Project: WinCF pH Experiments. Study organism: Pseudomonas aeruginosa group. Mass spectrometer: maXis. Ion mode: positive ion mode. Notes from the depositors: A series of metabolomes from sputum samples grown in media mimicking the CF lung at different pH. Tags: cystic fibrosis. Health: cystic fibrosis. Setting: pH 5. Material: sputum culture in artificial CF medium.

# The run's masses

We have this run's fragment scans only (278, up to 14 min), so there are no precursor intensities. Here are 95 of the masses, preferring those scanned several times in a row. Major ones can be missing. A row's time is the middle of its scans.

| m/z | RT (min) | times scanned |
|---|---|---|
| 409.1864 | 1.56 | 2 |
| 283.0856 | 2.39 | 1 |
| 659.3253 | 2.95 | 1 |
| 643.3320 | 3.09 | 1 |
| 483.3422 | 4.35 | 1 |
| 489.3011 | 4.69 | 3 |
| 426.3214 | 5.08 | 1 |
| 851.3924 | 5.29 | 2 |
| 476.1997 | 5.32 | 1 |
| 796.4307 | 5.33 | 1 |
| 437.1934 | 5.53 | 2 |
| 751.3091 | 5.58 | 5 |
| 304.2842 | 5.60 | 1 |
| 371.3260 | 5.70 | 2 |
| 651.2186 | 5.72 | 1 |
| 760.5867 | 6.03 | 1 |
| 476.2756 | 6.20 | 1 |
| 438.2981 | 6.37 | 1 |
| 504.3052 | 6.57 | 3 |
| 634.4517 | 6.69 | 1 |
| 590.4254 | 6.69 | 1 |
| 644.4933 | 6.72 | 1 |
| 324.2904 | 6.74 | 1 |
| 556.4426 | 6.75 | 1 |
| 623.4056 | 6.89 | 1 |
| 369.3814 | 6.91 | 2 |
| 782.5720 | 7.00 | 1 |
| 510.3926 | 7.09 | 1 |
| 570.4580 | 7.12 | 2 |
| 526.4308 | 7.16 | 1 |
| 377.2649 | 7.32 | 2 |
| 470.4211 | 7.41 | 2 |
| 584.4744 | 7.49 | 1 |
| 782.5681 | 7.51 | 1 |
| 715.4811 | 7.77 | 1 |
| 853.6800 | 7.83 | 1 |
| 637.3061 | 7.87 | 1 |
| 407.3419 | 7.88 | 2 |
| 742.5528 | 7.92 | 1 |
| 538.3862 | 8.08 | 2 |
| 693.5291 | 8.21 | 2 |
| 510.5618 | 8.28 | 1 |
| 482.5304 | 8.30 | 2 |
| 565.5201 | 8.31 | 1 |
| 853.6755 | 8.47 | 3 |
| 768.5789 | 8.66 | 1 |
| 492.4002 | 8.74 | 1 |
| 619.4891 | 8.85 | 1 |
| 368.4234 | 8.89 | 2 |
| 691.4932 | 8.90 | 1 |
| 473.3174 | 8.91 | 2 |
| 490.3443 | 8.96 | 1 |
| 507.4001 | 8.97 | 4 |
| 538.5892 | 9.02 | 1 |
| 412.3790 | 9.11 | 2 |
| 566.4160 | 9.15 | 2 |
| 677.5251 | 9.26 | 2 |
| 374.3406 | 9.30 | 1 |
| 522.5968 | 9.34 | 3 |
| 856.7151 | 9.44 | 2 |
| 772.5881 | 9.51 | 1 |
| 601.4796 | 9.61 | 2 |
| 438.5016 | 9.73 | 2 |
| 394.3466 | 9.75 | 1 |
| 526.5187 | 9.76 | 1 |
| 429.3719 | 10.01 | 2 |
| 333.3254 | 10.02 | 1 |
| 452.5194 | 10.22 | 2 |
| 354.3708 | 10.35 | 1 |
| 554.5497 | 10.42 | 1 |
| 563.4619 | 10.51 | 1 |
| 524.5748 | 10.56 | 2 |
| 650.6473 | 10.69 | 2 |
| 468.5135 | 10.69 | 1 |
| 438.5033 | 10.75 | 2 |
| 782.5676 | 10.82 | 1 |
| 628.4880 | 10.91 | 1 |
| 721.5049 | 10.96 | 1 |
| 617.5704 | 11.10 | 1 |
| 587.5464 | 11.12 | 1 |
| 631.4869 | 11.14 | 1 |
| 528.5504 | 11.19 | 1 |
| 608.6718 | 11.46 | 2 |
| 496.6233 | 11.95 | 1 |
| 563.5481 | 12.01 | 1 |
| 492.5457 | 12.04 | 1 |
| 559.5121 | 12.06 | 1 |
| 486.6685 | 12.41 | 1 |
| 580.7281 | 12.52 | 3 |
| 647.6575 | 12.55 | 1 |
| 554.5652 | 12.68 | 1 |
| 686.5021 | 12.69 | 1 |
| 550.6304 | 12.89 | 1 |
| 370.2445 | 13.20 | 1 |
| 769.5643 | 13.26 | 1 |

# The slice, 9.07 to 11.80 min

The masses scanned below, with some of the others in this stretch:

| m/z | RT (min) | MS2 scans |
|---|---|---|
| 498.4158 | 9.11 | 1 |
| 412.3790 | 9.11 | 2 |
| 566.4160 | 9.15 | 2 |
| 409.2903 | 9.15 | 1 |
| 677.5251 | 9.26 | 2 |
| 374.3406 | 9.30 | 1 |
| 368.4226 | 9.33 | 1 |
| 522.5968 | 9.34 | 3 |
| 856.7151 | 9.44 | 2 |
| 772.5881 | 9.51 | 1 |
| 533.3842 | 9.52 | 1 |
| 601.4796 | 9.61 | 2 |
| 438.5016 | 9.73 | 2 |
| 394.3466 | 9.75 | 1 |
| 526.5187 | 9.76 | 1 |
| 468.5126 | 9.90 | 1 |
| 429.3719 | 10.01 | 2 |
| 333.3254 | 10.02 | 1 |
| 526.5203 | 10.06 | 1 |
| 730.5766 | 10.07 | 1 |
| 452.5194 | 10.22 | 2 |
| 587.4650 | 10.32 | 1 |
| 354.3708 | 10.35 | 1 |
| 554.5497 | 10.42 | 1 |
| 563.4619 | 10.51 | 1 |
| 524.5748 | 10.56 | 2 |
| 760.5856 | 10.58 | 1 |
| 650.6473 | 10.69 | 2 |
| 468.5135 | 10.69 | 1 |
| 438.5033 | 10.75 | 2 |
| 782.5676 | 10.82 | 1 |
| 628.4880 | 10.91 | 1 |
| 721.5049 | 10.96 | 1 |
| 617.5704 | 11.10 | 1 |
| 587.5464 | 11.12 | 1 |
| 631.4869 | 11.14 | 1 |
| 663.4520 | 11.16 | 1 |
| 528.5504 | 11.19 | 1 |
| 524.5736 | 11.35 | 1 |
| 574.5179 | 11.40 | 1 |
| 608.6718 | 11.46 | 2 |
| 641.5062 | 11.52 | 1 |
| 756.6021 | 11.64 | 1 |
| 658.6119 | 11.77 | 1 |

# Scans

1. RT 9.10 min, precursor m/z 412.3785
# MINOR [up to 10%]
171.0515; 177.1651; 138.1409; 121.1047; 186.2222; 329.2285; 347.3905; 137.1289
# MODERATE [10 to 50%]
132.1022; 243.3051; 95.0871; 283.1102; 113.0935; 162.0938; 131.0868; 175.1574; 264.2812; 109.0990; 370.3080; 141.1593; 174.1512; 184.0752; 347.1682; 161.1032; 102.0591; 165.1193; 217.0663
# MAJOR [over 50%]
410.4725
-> Best ion formula, uncertain: C25H50NO3+. Some main peaks are unassigned, so the spectrum may be mixed.

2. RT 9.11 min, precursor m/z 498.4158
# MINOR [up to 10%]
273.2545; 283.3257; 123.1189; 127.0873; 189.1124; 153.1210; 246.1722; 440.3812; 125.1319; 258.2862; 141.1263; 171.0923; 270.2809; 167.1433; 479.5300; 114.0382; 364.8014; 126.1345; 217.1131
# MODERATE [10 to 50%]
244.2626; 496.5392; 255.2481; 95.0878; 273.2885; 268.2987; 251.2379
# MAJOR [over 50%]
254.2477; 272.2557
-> Low-mass fragments fit 167.1433 C11H19O+, 127.0873 C6H11N2O+, 125.1319 C9H17+.

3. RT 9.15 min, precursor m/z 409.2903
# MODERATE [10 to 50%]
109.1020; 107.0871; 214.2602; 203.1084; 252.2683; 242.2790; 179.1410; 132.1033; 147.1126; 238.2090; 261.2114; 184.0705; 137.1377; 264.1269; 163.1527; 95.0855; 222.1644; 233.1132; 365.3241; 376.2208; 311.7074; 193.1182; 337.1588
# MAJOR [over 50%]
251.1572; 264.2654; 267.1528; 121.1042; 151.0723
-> Low-mass fragments fit 147.1126 C6H15N2O2+, 109.1020 C8H13+, 95.0855 C7H11+.

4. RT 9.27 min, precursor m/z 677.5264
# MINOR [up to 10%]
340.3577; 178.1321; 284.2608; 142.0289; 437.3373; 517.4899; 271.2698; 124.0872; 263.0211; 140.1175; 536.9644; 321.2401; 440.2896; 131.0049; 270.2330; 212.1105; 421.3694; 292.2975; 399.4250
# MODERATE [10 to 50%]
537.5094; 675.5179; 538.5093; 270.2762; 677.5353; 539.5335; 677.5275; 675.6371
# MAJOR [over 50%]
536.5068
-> Precursor loses C2H8NO4P to 536.5068. Low-mass fragments fit 140.1175 C7H14N3+.

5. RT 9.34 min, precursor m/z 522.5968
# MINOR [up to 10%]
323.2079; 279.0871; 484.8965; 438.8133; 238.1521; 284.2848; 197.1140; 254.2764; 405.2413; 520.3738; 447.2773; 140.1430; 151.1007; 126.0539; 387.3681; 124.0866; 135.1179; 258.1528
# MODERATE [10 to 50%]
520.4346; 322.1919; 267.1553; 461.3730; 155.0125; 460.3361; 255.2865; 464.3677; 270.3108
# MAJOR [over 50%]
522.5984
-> Best ion formula, uncertain: C36H76N+. Some main peaks are unassigned, so the spectrum may be mixed.

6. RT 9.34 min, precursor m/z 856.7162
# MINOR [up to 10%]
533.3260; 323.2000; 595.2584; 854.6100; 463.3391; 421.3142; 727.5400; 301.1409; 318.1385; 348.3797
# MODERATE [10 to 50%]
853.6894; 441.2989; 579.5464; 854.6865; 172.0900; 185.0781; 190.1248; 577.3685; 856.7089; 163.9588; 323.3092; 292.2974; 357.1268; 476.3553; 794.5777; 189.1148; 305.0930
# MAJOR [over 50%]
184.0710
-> Best ion formula, uncertain: C50H99NO7P+.

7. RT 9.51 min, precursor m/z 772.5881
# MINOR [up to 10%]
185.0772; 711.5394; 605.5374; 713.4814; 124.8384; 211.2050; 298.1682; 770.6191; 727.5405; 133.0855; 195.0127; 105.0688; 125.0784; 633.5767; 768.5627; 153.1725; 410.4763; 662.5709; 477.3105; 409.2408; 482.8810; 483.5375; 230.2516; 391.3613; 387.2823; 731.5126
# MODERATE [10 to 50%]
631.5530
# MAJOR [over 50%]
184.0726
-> Best ion formula, uncertain: C43H83NO8P+.
Peak formulas, by exact mass:
  105.0688 C8H9+
  184.0726 C5H15NO4P+
  211.2050 C14H27O+
  662.5709 C41H76NO5+

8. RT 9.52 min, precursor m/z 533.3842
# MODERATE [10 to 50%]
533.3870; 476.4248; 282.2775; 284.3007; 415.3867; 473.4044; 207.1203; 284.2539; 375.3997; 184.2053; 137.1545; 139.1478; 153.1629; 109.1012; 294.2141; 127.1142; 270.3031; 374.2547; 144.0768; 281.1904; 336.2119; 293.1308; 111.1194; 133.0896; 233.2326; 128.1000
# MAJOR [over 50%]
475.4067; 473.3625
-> Precursor loses C2H4O2 to 473.3625. Low-mass fragments fit 153.1629 C11H21+, 139.1478 C10H19+, 109.1012 C8H13+.

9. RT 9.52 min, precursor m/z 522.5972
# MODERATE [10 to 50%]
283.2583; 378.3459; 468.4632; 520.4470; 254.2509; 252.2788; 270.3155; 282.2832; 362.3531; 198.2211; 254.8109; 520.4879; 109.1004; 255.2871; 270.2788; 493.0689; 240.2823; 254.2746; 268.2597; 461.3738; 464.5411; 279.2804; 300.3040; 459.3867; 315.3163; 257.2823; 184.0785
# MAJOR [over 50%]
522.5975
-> Best ion formula, uncertain: C36H76N+. Some main peaks are unassigned, so the spectrum may be mixed.

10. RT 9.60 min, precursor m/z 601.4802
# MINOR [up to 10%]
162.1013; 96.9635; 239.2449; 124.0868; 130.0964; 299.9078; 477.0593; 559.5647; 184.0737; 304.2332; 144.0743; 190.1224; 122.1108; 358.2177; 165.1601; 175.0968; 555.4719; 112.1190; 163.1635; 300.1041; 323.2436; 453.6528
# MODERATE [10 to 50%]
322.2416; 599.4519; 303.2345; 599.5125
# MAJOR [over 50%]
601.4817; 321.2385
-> Best ion formula, uncertain: C36H66NaO5+.

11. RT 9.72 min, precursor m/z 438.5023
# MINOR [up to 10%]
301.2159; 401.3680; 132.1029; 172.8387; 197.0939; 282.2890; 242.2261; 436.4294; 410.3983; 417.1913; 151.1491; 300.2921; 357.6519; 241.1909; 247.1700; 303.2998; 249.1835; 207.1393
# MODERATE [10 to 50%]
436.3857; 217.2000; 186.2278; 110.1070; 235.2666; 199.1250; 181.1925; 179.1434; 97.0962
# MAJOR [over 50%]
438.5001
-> Best ion formula, uncertain: C30H64N+. A better scan would help confirm this. Some main peaks are unassigned, so the spectrum may be mixed.

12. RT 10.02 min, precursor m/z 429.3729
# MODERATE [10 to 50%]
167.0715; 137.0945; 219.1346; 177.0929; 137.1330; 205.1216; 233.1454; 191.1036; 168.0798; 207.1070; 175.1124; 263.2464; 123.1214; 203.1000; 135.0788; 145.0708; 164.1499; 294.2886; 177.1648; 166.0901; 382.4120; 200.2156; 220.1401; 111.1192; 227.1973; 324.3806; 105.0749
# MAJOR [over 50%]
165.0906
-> The ion is C29H49O2+. Some main peaks are unassigned, so the spectrum may be mixed.

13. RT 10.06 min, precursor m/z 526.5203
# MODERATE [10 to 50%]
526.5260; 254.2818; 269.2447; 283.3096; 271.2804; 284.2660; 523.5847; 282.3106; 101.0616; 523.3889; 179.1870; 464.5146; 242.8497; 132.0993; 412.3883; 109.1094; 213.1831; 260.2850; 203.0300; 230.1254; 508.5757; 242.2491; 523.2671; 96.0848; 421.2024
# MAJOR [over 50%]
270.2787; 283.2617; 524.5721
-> Best ion formula, uncertain: C33H68NO3+.

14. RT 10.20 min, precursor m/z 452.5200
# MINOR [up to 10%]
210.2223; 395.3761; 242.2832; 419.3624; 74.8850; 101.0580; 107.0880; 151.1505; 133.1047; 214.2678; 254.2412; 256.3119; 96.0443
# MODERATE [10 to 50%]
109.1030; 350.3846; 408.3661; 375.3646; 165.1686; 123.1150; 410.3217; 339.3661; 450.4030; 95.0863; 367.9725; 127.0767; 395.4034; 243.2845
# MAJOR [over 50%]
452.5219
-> Best ion formula, uncertain: C31H66N+. A better scan would help confirm this. Some main peaks are unassigned, so the spectrum may be mixed.

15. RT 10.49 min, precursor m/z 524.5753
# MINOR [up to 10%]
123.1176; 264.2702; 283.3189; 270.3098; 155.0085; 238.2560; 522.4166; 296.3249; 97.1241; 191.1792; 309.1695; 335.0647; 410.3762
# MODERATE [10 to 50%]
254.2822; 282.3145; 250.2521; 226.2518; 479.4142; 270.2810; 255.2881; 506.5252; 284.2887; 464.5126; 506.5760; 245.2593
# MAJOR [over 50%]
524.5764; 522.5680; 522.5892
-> Best ion formula, uncertain: C35H74NO+. A better scan would help confirm this.

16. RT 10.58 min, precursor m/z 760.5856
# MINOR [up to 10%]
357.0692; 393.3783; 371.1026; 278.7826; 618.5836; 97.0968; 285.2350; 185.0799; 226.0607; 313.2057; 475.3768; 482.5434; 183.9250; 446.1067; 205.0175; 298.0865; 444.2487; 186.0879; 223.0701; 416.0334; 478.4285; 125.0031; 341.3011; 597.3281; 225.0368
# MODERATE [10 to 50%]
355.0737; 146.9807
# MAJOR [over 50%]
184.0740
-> Ion C42H83NO8P+, likely [M+H]+ of C42H82NO8P; structure open.
Peak formulas, by exact mass:
  184.0740 C5H15NO4P+
  186.0879 C5H17NO4P+
  618.5836 C40H76NO3+

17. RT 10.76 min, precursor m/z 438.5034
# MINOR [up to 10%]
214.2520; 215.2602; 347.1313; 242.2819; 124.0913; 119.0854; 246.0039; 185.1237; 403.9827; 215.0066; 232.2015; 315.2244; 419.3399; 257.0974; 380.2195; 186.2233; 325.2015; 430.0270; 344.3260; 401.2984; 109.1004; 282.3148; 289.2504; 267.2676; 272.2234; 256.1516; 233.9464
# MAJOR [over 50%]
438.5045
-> Best ion formula, uncertain: C30H64N+.

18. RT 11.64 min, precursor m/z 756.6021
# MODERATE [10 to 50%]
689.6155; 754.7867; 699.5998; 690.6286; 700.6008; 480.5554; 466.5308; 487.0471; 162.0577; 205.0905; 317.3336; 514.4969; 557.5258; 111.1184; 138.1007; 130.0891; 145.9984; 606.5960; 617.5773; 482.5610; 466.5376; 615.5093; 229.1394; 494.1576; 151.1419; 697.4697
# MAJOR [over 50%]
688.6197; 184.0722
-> Unknown.

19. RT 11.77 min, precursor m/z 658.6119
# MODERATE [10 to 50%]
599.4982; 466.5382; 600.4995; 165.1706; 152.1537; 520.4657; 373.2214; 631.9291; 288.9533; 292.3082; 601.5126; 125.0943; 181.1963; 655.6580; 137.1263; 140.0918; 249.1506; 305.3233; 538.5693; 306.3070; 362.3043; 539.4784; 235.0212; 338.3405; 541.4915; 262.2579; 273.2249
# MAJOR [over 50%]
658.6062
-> The ion is C41H81NNaO3+. This ion alone may not settle the call.

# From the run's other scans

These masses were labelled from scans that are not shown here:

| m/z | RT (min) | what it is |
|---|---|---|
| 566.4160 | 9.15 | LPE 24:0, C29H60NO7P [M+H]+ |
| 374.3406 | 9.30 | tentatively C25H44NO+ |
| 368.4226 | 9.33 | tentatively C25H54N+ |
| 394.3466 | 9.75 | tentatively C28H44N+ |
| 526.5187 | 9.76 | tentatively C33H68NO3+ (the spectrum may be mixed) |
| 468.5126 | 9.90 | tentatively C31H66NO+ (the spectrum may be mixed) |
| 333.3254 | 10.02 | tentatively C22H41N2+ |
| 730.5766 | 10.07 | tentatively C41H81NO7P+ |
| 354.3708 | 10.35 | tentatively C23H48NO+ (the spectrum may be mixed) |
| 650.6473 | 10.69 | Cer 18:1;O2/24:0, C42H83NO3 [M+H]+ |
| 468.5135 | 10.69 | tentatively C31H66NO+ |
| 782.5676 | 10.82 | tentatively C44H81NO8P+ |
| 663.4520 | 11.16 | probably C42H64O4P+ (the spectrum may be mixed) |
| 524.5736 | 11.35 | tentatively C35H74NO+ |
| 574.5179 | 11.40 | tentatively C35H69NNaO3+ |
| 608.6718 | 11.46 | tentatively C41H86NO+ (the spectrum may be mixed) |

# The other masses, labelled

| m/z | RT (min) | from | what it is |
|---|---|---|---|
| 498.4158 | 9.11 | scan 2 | unassigned |
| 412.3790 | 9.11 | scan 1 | tentatively C25H50NO3+ (the spectrum may be mixed) |
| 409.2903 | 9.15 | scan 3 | unassigned |
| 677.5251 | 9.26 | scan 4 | unassigned |
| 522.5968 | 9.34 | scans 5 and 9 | tentatively C36H76N+ (the spectrum may be mixed) |
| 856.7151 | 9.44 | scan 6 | tentatively C50H99NO7P+ |
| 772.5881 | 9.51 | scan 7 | tentatively C43H83NO8P+ |
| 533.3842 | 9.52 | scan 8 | unassigned |
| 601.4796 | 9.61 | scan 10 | tentatively C36H66NaO5+ |
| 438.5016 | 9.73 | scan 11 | tentatively C30H64N+ (the spectrum may be mixed) |
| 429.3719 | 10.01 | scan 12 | probably C29H49O2+ (the spectrum may be mixed) |
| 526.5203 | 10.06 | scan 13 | tentatively C33H68NO3+ |
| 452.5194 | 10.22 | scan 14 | tentatively C31H66N+ (the spectrum may be mixed) |
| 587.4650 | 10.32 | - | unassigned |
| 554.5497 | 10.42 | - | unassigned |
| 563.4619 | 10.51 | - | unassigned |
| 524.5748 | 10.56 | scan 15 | tentatively C35H74NO+ |
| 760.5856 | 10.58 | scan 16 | probably C42H82NO8P [M+H]+ |
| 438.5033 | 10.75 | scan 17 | tentatively C30H64N+ |
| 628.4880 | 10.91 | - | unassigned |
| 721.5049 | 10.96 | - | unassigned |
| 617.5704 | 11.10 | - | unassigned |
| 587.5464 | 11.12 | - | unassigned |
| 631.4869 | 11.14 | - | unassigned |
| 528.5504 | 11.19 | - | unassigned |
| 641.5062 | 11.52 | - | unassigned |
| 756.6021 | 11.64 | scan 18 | unassigned |
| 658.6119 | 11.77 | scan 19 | probably C41H81NNaO3+ |